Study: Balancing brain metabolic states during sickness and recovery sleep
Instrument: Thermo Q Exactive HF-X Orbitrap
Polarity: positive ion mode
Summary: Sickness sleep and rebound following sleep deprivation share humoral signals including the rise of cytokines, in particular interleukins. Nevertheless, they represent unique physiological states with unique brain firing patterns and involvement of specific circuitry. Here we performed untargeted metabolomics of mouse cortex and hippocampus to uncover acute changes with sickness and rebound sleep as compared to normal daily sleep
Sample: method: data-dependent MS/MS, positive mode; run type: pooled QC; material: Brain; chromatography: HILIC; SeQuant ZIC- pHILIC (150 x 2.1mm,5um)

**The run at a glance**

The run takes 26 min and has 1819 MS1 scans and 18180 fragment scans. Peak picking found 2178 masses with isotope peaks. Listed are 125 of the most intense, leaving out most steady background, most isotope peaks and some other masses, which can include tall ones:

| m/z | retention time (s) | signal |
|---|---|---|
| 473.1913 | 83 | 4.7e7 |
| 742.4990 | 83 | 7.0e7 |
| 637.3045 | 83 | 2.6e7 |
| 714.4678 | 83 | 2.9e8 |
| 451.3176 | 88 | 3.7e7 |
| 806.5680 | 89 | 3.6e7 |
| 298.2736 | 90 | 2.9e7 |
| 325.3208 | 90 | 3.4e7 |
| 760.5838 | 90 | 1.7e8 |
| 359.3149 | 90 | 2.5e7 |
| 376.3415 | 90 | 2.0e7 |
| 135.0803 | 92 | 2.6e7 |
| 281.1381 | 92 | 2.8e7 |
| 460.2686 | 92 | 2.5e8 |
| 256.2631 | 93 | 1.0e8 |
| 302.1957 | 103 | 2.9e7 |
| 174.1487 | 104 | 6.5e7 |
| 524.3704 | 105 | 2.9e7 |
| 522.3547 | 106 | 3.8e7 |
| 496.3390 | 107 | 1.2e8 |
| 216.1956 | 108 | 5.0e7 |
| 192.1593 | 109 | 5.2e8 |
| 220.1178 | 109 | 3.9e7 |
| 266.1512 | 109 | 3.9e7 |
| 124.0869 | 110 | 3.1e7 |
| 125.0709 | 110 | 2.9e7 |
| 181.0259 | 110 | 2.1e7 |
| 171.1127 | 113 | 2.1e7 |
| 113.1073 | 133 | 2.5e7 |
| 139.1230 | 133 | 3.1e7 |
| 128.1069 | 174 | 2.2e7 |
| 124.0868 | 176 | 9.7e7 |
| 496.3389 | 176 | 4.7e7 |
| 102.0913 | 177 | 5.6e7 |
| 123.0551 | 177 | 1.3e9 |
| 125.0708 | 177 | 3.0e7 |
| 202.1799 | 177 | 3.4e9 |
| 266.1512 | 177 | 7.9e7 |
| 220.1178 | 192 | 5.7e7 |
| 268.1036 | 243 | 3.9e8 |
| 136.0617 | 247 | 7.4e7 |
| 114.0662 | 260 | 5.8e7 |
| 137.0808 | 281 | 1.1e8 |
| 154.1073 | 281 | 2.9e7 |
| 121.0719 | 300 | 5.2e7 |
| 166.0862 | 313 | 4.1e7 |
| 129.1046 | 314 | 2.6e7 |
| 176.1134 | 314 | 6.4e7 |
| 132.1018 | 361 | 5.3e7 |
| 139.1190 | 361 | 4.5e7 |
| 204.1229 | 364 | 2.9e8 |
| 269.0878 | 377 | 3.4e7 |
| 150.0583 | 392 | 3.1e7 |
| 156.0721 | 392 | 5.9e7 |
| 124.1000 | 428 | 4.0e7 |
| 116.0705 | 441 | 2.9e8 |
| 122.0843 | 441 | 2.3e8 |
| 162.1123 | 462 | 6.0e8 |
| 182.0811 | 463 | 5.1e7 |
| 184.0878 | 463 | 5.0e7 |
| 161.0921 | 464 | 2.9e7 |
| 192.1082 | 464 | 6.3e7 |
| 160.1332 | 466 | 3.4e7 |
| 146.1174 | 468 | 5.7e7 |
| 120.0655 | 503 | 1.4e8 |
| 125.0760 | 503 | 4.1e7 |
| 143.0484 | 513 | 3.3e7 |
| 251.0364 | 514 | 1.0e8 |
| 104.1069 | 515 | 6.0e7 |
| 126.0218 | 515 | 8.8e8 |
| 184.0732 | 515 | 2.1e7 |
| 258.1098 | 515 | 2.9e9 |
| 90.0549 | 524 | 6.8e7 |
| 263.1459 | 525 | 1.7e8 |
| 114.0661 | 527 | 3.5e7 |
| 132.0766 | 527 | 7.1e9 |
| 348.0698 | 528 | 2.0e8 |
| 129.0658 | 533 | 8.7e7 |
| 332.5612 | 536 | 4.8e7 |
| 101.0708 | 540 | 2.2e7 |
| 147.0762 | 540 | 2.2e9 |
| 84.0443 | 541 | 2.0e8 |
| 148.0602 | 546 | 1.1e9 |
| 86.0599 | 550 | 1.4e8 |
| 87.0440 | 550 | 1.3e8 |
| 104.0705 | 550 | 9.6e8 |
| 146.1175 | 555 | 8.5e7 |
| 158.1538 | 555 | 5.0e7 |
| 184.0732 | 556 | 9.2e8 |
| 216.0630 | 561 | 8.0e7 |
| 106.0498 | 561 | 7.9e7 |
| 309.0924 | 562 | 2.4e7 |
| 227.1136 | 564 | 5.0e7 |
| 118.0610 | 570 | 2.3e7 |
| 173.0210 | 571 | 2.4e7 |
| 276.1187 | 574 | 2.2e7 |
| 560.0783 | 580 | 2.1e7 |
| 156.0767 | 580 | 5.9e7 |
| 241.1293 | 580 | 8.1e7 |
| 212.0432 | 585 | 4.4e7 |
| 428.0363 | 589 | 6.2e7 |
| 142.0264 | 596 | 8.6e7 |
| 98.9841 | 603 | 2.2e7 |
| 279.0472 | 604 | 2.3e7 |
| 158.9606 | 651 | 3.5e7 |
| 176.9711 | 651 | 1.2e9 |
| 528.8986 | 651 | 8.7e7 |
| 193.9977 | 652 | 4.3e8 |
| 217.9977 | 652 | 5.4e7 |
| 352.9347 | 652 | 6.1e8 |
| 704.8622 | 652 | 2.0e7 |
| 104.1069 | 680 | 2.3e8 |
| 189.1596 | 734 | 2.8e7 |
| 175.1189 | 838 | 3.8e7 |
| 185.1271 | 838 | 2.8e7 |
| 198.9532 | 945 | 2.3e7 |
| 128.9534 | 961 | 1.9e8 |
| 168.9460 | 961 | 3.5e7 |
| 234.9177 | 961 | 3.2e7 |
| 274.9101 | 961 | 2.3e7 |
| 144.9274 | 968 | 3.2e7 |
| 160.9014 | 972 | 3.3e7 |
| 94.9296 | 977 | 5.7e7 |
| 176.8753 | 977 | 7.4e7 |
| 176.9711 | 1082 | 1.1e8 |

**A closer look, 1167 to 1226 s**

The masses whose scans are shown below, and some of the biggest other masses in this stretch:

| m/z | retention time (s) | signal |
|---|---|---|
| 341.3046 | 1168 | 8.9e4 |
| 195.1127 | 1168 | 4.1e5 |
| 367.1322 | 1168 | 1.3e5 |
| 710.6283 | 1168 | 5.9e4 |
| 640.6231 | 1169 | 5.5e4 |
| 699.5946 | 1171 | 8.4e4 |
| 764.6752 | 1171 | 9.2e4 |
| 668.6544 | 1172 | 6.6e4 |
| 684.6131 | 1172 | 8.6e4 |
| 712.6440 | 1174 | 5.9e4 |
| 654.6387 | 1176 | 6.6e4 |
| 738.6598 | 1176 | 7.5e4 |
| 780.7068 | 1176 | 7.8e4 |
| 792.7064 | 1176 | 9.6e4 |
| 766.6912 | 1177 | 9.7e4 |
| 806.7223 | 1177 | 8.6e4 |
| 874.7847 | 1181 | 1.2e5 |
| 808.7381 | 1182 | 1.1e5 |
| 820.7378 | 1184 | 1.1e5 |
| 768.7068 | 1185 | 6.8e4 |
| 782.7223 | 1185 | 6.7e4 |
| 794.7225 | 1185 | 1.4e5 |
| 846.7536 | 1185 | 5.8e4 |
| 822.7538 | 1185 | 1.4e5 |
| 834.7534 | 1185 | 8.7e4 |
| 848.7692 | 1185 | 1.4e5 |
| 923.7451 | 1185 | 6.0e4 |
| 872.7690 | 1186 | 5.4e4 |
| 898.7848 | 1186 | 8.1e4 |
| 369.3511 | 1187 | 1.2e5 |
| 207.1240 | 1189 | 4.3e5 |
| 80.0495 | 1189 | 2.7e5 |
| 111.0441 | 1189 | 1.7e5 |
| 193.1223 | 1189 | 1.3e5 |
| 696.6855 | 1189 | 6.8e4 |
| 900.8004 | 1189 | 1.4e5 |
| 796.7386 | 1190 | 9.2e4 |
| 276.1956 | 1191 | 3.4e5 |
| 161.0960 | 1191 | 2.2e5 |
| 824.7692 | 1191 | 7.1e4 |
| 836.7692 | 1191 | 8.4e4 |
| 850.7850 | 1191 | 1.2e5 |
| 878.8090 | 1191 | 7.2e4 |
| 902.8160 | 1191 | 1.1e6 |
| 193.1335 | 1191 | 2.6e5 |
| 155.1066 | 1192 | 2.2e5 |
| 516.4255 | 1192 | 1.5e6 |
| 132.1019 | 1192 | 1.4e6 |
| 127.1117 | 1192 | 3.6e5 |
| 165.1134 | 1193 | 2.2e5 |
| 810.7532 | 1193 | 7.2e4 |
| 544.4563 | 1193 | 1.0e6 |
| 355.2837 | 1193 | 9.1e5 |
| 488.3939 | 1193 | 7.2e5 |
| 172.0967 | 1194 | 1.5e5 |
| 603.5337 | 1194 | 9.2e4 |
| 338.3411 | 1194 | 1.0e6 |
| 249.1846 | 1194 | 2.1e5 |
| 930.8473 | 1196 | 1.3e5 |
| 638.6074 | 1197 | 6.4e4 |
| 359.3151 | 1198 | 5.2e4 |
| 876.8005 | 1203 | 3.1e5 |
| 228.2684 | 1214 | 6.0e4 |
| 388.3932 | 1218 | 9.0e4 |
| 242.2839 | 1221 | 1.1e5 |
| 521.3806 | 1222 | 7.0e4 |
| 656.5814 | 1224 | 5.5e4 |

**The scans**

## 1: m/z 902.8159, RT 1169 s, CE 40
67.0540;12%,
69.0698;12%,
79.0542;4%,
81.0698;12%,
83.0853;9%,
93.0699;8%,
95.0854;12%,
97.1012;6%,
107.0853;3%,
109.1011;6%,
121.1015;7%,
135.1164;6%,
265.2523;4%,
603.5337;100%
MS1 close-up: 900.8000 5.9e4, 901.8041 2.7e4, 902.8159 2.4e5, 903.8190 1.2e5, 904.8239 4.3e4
Level 3: TG 54:3 | C57H104O6 | [M+NH4]+. Only the total of carbons and double bonds is known.
Peak assignments: 603.5337: C39H71O4+ | 135.1164: C10H15+ | 121.1015: C9H13+ | 109.1011: C8H13+ | 97.1012: C7H13+ | 95.0854: C7H11+ | 93.0699: C7H9+ | 83.0853: C6H11+ | 81.0698: C6H9+ | 69.0698: C5H9+ | 67.0540: C5H7+

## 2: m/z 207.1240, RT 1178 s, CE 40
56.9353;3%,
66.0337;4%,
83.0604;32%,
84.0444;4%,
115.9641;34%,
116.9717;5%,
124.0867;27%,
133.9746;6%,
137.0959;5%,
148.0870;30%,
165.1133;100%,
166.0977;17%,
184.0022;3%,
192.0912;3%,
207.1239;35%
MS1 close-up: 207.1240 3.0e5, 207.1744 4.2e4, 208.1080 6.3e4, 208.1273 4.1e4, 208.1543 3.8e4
Ion formula C10H15N4O+; adduct and structure open. Estimated probability 0.95.
Peak assignments: 207.1239: precursor | 166.0977: C8H12N3O+ loss of C2H3N | 165.1133: C8H13N4+ loss of C2H2O | 148.0870: C8H10N3+ loss of C2H5NO | 124.0867: C6H10N3+ loss of C4H5NO | 83.0604: C4H7N2+ | 66.0337: C4H4N+

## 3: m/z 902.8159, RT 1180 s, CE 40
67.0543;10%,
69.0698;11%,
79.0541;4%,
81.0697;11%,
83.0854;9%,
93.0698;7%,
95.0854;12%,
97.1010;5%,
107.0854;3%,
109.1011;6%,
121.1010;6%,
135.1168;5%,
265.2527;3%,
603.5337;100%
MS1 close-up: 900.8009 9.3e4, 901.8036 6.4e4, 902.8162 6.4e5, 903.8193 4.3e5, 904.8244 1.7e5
Level 3: TG 54:3 | C57H104O6 | [M+NH4]+.
Peak assignments: 603.5337: C39H71O4+ | 135.1168: C10H15+ | 121.1010: C9H13+ | 109.1011: C8H13+ | 97.1010: C7H13+ | 95.0854: C7H11+ | 93.0698: C7H9+ | 83.0854: C6H11+ | 81.0697: C6H9+ | 79.0541: C6H7+ | 69.0698: C5H9+ | 67.0543: C5H7+

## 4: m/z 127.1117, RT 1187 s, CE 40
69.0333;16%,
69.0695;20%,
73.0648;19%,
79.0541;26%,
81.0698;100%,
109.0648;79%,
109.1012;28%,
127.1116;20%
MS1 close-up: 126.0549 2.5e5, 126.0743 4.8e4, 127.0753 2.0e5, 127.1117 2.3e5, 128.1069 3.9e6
Ion C8H15O+, likely [M+H]+ of C8H14O; structure open. Estimated probability 0.89. The spectrum may be mixed.
Peak assignments: 127.1116: precursor | 109.1012: C8H13+ loss of H2O | 81.0698: C6H9+ loss of C2H6O | 79.0541: C6H7+ | 73.0648: C4H9O+ loss of C4H6 | 69.0695: C5H9+ loss of C3H6O | 69.0333: C4H5O+ loss of C4H10

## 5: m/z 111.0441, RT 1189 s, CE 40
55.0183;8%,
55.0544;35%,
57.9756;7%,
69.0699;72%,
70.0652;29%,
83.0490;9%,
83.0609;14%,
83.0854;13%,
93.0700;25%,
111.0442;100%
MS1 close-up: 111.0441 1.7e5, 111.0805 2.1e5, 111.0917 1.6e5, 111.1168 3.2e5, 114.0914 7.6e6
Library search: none. Formula: undetermined. By mass alone: 83.0490 C5H7O+, 55.0544 C4H7+, 55.0183 C3H3O+. The spectrum may be mixed.

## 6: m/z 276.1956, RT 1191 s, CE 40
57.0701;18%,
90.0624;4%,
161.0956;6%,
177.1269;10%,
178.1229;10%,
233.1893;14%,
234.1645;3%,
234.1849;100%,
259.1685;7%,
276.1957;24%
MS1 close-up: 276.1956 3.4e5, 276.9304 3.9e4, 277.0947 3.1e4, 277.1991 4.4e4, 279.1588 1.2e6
Ion formula C17H26NO2+; adduct and structure open. Estimated probability 0.93.
Peak assignments: 276.1957: precursor | 259.1685: C17H23O2+ loss of NH3 | 234.1849: C15H24NO+ loss of C2H2O | 233.1893: C16H25O+ loss of HNCO | 178.1229: C11H16NO+ loss of C6H10O | 177.1269: C12H17O+ loss of C5H9NO | 161.0956: C11H13O+ | 57.0701: C4H9+

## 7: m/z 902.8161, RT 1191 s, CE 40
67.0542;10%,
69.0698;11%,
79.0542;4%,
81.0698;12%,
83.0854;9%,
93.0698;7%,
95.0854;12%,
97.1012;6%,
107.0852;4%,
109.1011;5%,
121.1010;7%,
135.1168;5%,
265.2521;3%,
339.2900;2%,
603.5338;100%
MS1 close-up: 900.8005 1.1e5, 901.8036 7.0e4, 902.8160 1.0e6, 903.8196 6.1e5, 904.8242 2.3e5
triacylglycerol; TG 54:3; C57H104O6; [M+NH4]+.
Peak assignments: 603.5338: C39H71O4+ | 135.1168: C10H15+ | 121.1010: C9H13+ | 109.1011: C8H13+ | 97.1012: C7H13+ | 95.0854: C7H11+ | 93.0698: C7H9+ | 83.0854: C6H11+ | 81.0698: C6H9+ | 79.0542: C6H7+ | 69.0698: C5H9+ | 67.0542: C5H7+

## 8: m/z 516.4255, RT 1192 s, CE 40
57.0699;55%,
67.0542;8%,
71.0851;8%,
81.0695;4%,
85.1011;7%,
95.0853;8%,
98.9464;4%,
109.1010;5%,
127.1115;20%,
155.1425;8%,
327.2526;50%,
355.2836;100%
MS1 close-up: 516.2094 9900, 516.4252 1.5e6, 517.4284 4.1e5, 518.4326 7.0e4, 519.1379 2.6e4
Ion C29H58NO6+, likely [M+NH4]+ of C29H54O6; structure open. Estimated probability 0.99. Likely class: Glycerolipids.
Peak assignments: 355.2836: C21H39O4+ | 327.2526: C19H35O4+ | 155.1425: C10H19O+ | 127.1115: C8H15O+ | 109.1010: C8H13+ | 95.0853: C7H11+ | 85.1011: C6H13+ | 71.0851: C5H11+ | 67.0542: C5H7+ | 57.0699: C4H9+

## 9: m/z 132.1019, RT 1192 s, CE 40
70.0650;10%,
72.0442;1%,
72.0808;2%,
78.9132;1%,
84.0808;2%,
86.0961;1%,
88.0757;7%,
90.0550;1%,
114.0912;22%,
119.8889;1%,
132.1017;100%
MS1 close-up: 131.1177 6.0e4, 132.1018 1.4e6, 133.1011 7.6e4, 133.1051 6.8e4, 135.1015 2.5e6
C6H13NO2, [M+H]+: 4-(2-Hydroxyethyl)morpholine or an isomer (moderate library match). OCCN1CCOCC1.
Peak assignments: 132.1017: precursor | 114.0912: C6H12NO+ loss of H2O | 88.0757: C4H10NO+ loss of C2H4O | 86.0961: C5H12N+ loss of CH2O2 | 84.0808: C5H10N+ loss of CH4O2 | 70.0650: C4H8N+ loss of C2H6O2

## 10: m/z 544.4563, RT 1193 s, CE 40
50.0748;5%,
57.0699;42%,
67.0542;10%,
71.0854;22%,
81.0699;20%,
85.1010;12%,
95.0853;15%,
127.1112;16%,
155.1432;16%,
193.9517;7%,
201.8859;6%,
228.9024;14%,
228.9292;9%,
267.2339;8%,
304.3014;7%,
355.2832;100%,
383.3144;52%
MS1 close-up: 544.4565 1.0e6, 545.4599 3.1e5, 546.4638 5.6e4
Ion C31H62NO6+, likely [M+NH4]+ of C31H58O6; structure open. Estimated probability 0.97. Likely class: Glycerolipids.
Peak assignments: 383.3144: C23H43O4+ | 355.2832: C21H39O4+ | 155.1432: C10H19O+ | 127.1112: C8H15O+ | 95.0853: C7H11+ | 85.1010: C6H13+ | 81.0699: C6H9+ | 71.0854: C5H11+ | 67.0542: C5H7+ | 57.0699: C4H9+

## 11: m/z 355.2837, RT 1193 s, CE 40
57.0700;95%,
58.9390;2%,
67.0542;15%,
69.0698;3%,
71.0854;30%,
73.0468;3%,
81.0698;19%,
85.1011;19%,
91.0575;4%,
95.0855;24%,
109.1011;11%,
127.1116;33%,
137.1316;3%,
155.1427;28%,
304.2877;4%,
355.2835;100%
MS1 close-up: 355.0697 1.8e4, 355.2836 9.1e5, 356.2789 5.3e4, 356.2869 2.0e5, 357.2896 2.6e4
Ion formula C21H39O4+; adduct and structure open. May be an in-source fragment. Estimated probability 0.98.
Peak assignments: 355.2835: precursor | 155.1427: C10H19O+ | 127.1116: C8H15O+ | 109.1011: C8H13+ | 95.0855: C7H11+ | 85.1011: C6H13+ | 81.0698: C6H9+ | 71.0854: C5H11+ | 67.0542: C5H7+ | 57.0700: C4H9+

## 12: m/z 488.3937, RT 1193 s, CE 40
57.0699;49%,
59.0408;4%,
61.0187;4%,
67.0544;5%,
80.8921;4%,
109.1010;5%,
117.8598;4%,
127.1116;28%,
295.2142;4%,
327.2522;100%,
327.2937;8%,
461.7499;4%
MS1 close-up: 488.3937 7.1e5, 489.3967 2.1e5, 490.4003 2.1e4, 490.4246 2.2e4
Best ion formula, uncertain: C27H54NO6+.
Peak assignments: 327.2522: C19H35O4+ | 127.1116: C8H15O+ | 109.1010: C8H13+ | 67.0544: C5H7+ | 57.0699: C4H9+

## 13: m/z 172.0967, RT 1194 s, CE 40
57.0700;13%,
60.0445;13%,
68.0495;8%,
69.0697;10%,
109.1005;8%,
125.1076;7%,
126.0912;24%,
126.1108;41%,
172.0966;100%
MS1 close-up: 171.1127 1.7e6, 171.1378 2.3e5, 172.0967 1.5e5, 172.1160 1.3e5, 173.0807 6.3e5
Ion formula C8H14NO3+; adduct and structure open. Estimated probability 0.99. The spectrum may be mixed.
Peak assignments: 172.0966: precursor | 126.0912: C7H12NO+ loss of CH2O2 | 69.0697: C5H9+ | 68.0495: C4H6N+ | 60.0445: C2H6NO+ | 57.0700: C4H9+

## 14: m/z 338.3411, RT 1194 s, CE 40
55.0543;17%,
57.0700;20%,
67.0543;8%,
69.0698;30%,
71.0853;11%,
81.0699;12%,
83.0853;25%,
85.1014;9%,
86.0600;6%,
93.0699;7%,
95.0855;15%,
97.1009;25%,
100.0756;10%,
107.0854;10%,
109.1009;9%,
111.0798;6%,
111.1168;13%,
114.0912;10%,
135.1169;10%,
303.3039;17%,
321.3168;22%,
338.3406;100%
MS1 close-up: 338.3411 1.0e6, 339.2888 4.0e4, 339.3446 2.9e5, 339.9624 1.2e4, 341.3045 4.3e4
Ion C22H44NO+, likely [M+H]+ of C22H43NO; structure open. Estimated probability 0.90. Likely class: Fatty Acyls.
Peak assignments: 338.3406: precursor | 303.3039: C22H39+ loss of H2O + NH3 | 135.1169: C10H15+ | 114.0912: C6H12NO+ | 111.1168: C8H15+ | 111.0798: C7H11O+ | 109.1009: C8H13+ | 107.0854: C8H11+ | 100.0756: C5H10NO+ | 97.1009: C7H13+ | 95.0855: C7H11+ | 93.0699: C7H9+ | 86.0600: C4H8NO+ | 85.1014: C6H13+ | 83.0853: C6H11+ | 81.0699: C6H9+ | 71.0853: C5H11+ | 69.0698: C5H9+ | 67.0543: C5H7+ | 57.0700: C4H9+ | 55.0543: C4H7+

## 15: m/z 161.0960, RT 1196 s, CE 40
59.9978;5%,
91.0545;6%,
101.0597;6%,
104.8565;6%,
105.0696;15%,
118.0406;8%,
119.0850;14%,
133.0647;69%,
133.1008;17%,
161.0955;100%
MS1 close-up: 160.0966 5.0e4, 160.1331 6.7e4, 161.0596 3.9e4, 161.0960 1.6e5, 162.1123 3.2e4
Ion formula C11H13O+; adduct and structure open. Estimated probability 1.00.
Peak assignments: 161.0955: precursor | 133.1008: C10H13+ loss of CO | 133.0647: C9H9O+ loss of C2H4 | 119.0850: C9H11+ loss of C2H2O | 118.0406: C8H6O+• | 105.0696: C8H9+ loss of C3H4O | 91.0545: C7H7+ loss of C4H6O

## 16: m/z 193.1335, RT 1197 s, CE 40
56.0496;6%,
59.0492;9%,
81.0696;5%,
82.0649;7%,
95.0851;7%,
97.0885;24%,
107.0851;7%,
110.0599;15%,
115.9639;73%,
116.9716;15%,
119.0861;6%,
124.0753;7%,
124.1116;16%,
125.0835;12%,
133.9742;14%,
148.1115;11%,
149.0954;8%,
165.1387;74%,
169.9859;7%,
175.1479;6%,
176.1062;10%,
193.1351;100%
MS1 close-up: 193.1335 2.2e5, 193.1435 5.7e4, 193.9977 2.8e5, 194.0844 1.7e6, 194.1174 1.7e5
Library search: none. Formula: undetermined. Losses from the precursor: CO to 165.1387. By mass alone: 165.1387 C10H17N2+, 148.1115 C10H14N+, 124.1116 C8H14N+, 124.0753 C7H10NO+, 110.0599 C6H8NO+, 107.0851 C8H11+, 95.0851 C7H11+, 82.0649 C5H8N+, 81.0696 C6H9+, 59.0492 C3H7O+, 56.0496 C3H6N+. The spectrum may be mixed.

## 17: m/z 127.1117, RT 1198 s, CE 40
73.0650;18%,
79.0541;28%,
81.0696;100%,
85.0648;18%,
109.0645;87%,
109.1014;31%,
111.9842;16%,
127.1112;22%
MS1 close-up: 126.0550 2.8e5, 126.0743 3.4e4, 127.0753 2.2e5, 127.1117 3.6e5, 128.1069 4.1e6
Ion C8H15O+, likely [M+H]+ of C8H14O; structure open. Estimated probability 0.91.
Peak assignments: 127.1112: precursor | 109.1014: C8H13+ loss of H2O | 85.0648: C5H9O+ loss of C3H6 | 81.0696: C6H9+ loss of C2H6O | 79.0541: C6H7+ | 73.0650: C4H9O+ loss of C4H6

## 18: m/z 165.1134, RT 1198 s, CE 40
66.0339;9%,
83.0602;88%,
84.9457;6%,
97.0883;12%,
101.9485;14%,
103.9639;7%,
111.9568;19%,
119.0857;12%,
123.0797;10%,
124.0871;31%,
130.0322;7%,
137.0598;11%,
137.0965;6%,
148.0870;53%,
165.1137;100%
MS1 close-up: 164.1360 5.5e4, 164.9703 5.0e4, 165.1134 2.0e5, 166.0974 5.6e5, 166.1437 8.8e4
Ion formula C8H13N4+; adduct and structure open. May be an in-source fragment. Estimated probability 0.93.
Peak assignments: 165.1137: precursor | 148.0870: C8H10N3+ loss of NH3 | 124.0871: C6H10N3+ loss of C2H3N | 123.0797: C6H9N3+• | 83.0602: C4H7N2+ loss of C4H6N2 | 66.0339: C4H4N+ loss of C4H9N3

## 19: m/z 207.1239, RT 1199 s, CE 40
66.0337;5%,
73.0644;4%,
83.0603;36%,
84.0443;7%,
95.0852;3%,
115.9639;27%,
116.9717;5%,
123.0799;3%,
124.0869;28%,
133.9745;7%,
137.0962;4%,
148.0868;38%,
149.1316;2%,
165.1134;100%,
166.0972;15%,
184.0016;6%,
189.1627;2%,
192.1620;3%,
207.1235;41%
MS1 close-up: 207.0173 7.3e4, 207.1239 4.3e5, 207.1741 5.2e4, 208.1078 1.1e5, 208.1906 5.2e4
Ion formula C10H15N4O+; adduct and structure open. Estimated probability 0.95.
Peak assignments: 207.1235: precursor | 166.0972: C8H12N3O+ loss of C2H3N | 165.1134: C8H13N4+ loss of C2H2O | 148.0868: C8H10N3+ loss of C2H5NO | 124.0869: C6H10N3+ loss of C4H5NO | 84.0443: C4H6NO+ | 83.0603: C4H7N2+ | 73.0644: C4H9O+ | 66.0337: C4H4N+

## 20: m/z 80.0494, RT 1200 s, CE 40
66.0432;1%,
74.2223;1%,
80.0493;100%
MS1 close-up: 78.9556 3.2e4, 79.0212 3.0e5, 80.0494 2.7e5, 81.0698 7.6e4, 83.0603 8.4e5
Ion formula C5H6N+; adduct and structure open. May be an in-source fragment.

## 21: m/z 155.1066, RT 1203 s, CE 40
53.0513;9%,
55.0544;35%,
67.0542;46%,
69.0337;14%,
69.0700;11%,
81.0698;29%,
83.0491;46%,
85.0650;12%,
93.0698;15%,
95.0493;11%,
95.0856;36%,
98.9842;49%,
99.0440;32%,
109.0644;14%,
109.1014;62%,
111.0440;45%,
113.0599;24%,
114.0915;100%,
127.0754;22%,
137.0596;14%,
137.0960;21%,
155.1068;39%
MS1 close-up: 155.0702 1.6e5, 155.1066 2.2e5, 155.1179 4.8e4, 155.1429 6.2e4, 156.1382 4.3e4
Ion C9H15O2+, likely [M+H]+ of C9H14O2; structure open. Estimated probability 0.90. The spectrum may be mixed.
Peak assignments: 155.1068: precursor | 137.0960: C9H13O+ loss of H2O | 127.0754: C7H11O2+ loss of C2H4 | 113.0599: C6H9O2+ loss of C3H6 | 111.0440: C6H7O2+ loss of C3H8 | 109.1014: C8H13+ loss of CH2O2 | 109.0644: C7H9O+ loss of C2H6O | 99.0440: C5H7O2+ loss of C4H8 | 95.0856: C7H11+ loss of C2H4O2 | 95.0493: C6H7O+ loss of C3H8O | 93.0698: C7H9+ loss of C2H6O2 | 85.0650: C5H9O+ loss of C4H6O | 83.0491: C5H7O+ loss of C4H8O | 81.0698: C6H9+ loss of C3H6O2 | 69.0700: C5H9+ loss of C4H6O2 | 69.0337: C4H5O+ loss of C5H10O | 67.0542: C5H7+ loss of C4H8O2 | 55.0544: C4H7+

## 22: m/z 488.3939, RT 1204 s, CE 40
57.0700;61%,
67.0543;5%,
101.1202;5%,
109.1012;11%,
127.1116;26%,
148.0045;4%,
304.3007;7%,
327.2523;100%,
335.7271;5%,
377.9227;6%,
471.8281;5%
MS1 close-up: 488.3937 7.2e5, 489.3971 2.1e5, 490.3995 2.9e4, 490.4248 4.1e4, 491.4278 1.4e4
Ion formula C27H54NO6+; adduct and structure open. Estimated probability 1.00. Likely class: Glycerolipids.
Peak assignments: 327.2523: C19H35O4+ | 127.1116: C8H15O+ | 109.1012: C8H13+ | 67.0543: C5H7+ | 57.0700: C4H9+

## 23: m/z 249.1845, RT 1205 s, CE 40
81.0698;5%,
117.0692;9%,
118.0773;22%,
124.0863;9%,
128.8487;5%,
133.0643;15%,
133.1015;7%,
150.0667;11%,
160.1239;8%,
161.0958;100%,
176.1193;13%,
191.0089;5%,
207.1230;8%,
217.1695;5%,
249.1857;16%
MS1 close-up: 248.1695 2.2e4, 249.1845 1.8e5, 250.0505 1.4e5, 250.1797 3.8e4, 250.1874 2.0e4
Ion C16H25O2+, likely [M+H]+ of C16H24O2; structure open. Estimated probability 0.86.
Peak assignments: 249.1857: precursor | 176.1193: C12H16O+• | 161.0958: C11H13O+ loss of C5H12O | 150.0667: C9H10O2+• | 133.1015: C10H13+ | 133.0643: C9H9O+ | 118.0773: C9H10+• | 117.0692: C9H9+ | 81.0698: C6H9+

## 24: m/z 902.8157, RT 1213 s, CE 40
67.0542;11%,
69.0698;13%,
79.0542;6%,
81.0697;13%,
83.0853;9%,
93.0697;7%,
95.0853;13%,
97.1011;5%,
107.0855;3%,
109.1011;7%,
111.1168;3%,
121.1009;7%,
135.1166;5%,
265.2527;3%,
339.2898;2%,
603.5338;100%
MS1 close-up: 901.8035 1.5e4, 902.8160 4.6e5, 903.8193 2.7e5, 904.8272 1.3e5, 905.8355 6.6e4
Level 3: TG 54:3 | C57H104O6 | [M+NH4]+. Only the total of carbons and double bonds is known.
Peak assignments: 603.5338: C39H71O4+ | 135.1166: C10H15+ | 121.1009: C9H13+ | 109.1011: C8H13+ | 97.1011: C7H13+ | 95.0853: C7H11+ | 93.0697: C7H9+ | 83.0853: C6H11+ | 81.0697: C6H9+ | 79.0542: C6H7+ | 69.0698: C5H9+ | 67.0542: C5H7+

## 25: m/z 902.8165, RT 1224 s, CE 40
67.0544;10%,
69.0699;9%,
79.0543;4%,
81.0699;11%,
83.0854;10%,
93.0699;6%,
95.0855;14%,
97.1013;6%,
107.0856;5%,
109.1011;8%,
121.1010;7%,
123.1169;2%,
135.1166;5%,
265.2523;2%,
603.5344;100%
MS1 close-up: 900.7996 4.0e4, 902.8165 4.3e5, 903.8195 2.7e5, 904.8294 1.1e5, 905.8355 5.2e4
triacylglycerol; TG 54:3; C57H104O6; [M+NH4]+.
Peak assignments: 603.5344: C39H71O4+ | 135.1166: C10H15+ | 121.1010: C9H13+ | 109.1011: C8H13+ | 107.0856: C8H11+ | 97.1013: C7H13+ | 95.0855: C7H11+ | 93.0699: C7H9+ | 83.0854: C6H11+ | 81.0699: C6H9+ | 79.0543: C6H7+ | 69.0699: C5H9+ | 67.0544: C5H7+

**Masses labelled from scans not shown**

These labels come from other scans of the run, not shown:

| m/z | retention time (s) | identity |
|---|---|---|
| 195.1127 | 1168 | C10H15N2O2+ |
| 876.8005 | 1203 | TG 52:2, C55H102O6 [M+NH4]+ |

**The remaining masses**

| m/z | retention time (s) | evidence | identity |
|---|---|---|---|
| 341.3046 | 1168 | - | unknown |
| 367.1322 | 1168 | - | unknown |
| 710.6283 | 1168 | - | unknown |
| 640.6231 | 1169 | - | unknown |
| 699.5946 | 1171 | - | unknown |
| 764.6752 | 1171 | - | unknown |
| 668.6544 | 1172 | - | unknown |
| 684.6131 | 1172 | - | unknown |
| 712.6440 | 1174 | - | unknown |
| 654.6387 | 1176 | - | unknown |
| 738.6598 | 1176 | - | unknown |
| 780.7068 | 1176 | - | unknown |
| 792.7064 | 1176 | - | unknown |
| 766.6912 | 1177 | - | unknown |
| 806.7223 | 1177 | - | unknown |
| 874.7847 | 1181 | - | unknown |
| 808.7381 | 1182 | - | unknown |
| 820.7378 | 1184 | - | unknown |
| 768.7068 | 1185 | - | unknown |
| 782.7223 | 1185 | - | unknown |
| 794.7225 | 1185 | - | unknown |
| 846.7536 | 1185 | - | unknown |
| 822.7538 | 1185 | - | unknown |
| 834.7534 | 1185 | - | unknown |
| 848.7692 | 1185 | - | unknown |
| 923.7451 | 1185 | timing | probably [M+K]+ of the molecule that gives 902.8160 (TG 54:3) |
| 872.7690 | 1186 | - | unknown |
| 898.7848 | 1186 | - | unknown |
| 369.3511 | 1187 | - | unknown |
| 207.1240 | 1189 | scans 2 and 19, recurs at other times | C10H15N4O+ (perhaps background, or a peak's tail) |
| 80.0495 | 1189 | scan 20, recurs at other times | probably C5H6N+ (perhaps background, or a peak's tail) |
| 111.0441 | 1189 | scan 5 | unknown |
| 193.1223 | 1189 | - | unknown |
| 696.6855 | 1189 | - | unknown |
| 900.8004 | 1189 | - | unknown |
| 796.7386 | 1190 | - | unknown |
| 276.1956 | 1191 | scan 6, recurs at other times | C17H26NO2+ (perhaps background, or a peak's tail) |
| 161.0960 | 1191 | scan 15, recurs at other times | C11H13O+ (perhaps background, or a peak's tail) |
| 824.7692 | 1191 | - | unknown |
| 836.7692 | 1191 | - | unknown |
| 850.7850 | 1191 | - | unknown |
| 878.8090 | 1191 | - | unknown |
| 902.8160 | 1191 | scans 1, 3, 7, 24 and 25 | TG 54:3, C57H104O6 [M+NH4]+ |
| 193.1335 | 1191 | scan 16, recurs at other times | unknown (perhaps background, or a peak's tail) |
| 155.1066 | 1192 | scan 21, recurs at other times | probably C9H14O2 [M+H]+ (the spectrum may be mixed) (perhaps background, or a peak's tail) |
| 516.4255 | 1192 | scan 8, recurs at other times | probably C29H54O6 [M+NH4]+ (perhaps background, or a peak's tail) |
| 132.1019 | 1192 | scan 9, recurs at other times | tentatively 4-(2-Hydroxyethyl)morpholine or an isomer, C6H13NO2 [M+H]+, usually a lab contaminant (perhaps background, or a peak's tail) |
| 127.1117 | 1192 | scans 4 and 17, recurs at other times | probably C8H14O [M+H]+ (the spectrum may be mixed) (perhaps background, or a peak's tail) |
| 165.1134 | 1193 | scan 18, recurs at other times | probably C8H13N4+ (perhaps background, or a peak's tail) |
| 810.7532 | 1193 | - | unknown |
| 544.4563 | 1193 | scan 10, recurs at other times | probably C31H58O6 [M+NH4]+ (perhaps background, or a peak's tail) |
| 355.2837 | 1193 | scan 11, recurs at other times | C21H39O4+ (perhaps background, or a peak's tail) |
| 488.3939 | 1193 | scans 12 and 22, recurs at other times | tentatively C27H54NO6+ (perhaps background, or a peak's tail) |
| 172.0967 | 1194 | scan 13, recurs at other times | C8H14NO3+ (the spectrum may be mixed) (perhaps background, or a peak's tail) |
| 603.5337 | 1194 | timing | probably an in-source fragment of the molecule that gives 902.8160 (TG 54:3) |
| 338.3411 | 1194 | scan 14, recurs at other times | probably C22H43NO [M+H]+ (perhaps background, or a peak's tail) |
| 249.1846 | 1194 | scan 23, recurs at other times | probably C16H24O2 [M+H]+ (perhaps background, or a peak's tail) |
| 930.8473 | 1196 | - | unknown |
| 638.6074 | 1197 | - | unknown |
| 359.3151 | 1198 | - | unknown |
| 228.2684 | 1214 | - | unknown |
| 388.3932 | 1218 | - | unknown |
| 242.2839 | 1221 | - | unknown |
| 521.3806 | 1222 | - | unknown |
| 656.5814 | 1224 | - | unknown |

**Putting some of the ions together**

- At 1191 s, 3 masses probably come from one molecule, TG 54:3 (C57H104O6): 902.8160 [M+NH4]+, 923.7451 [M+K]+ and 603.5337 fragment.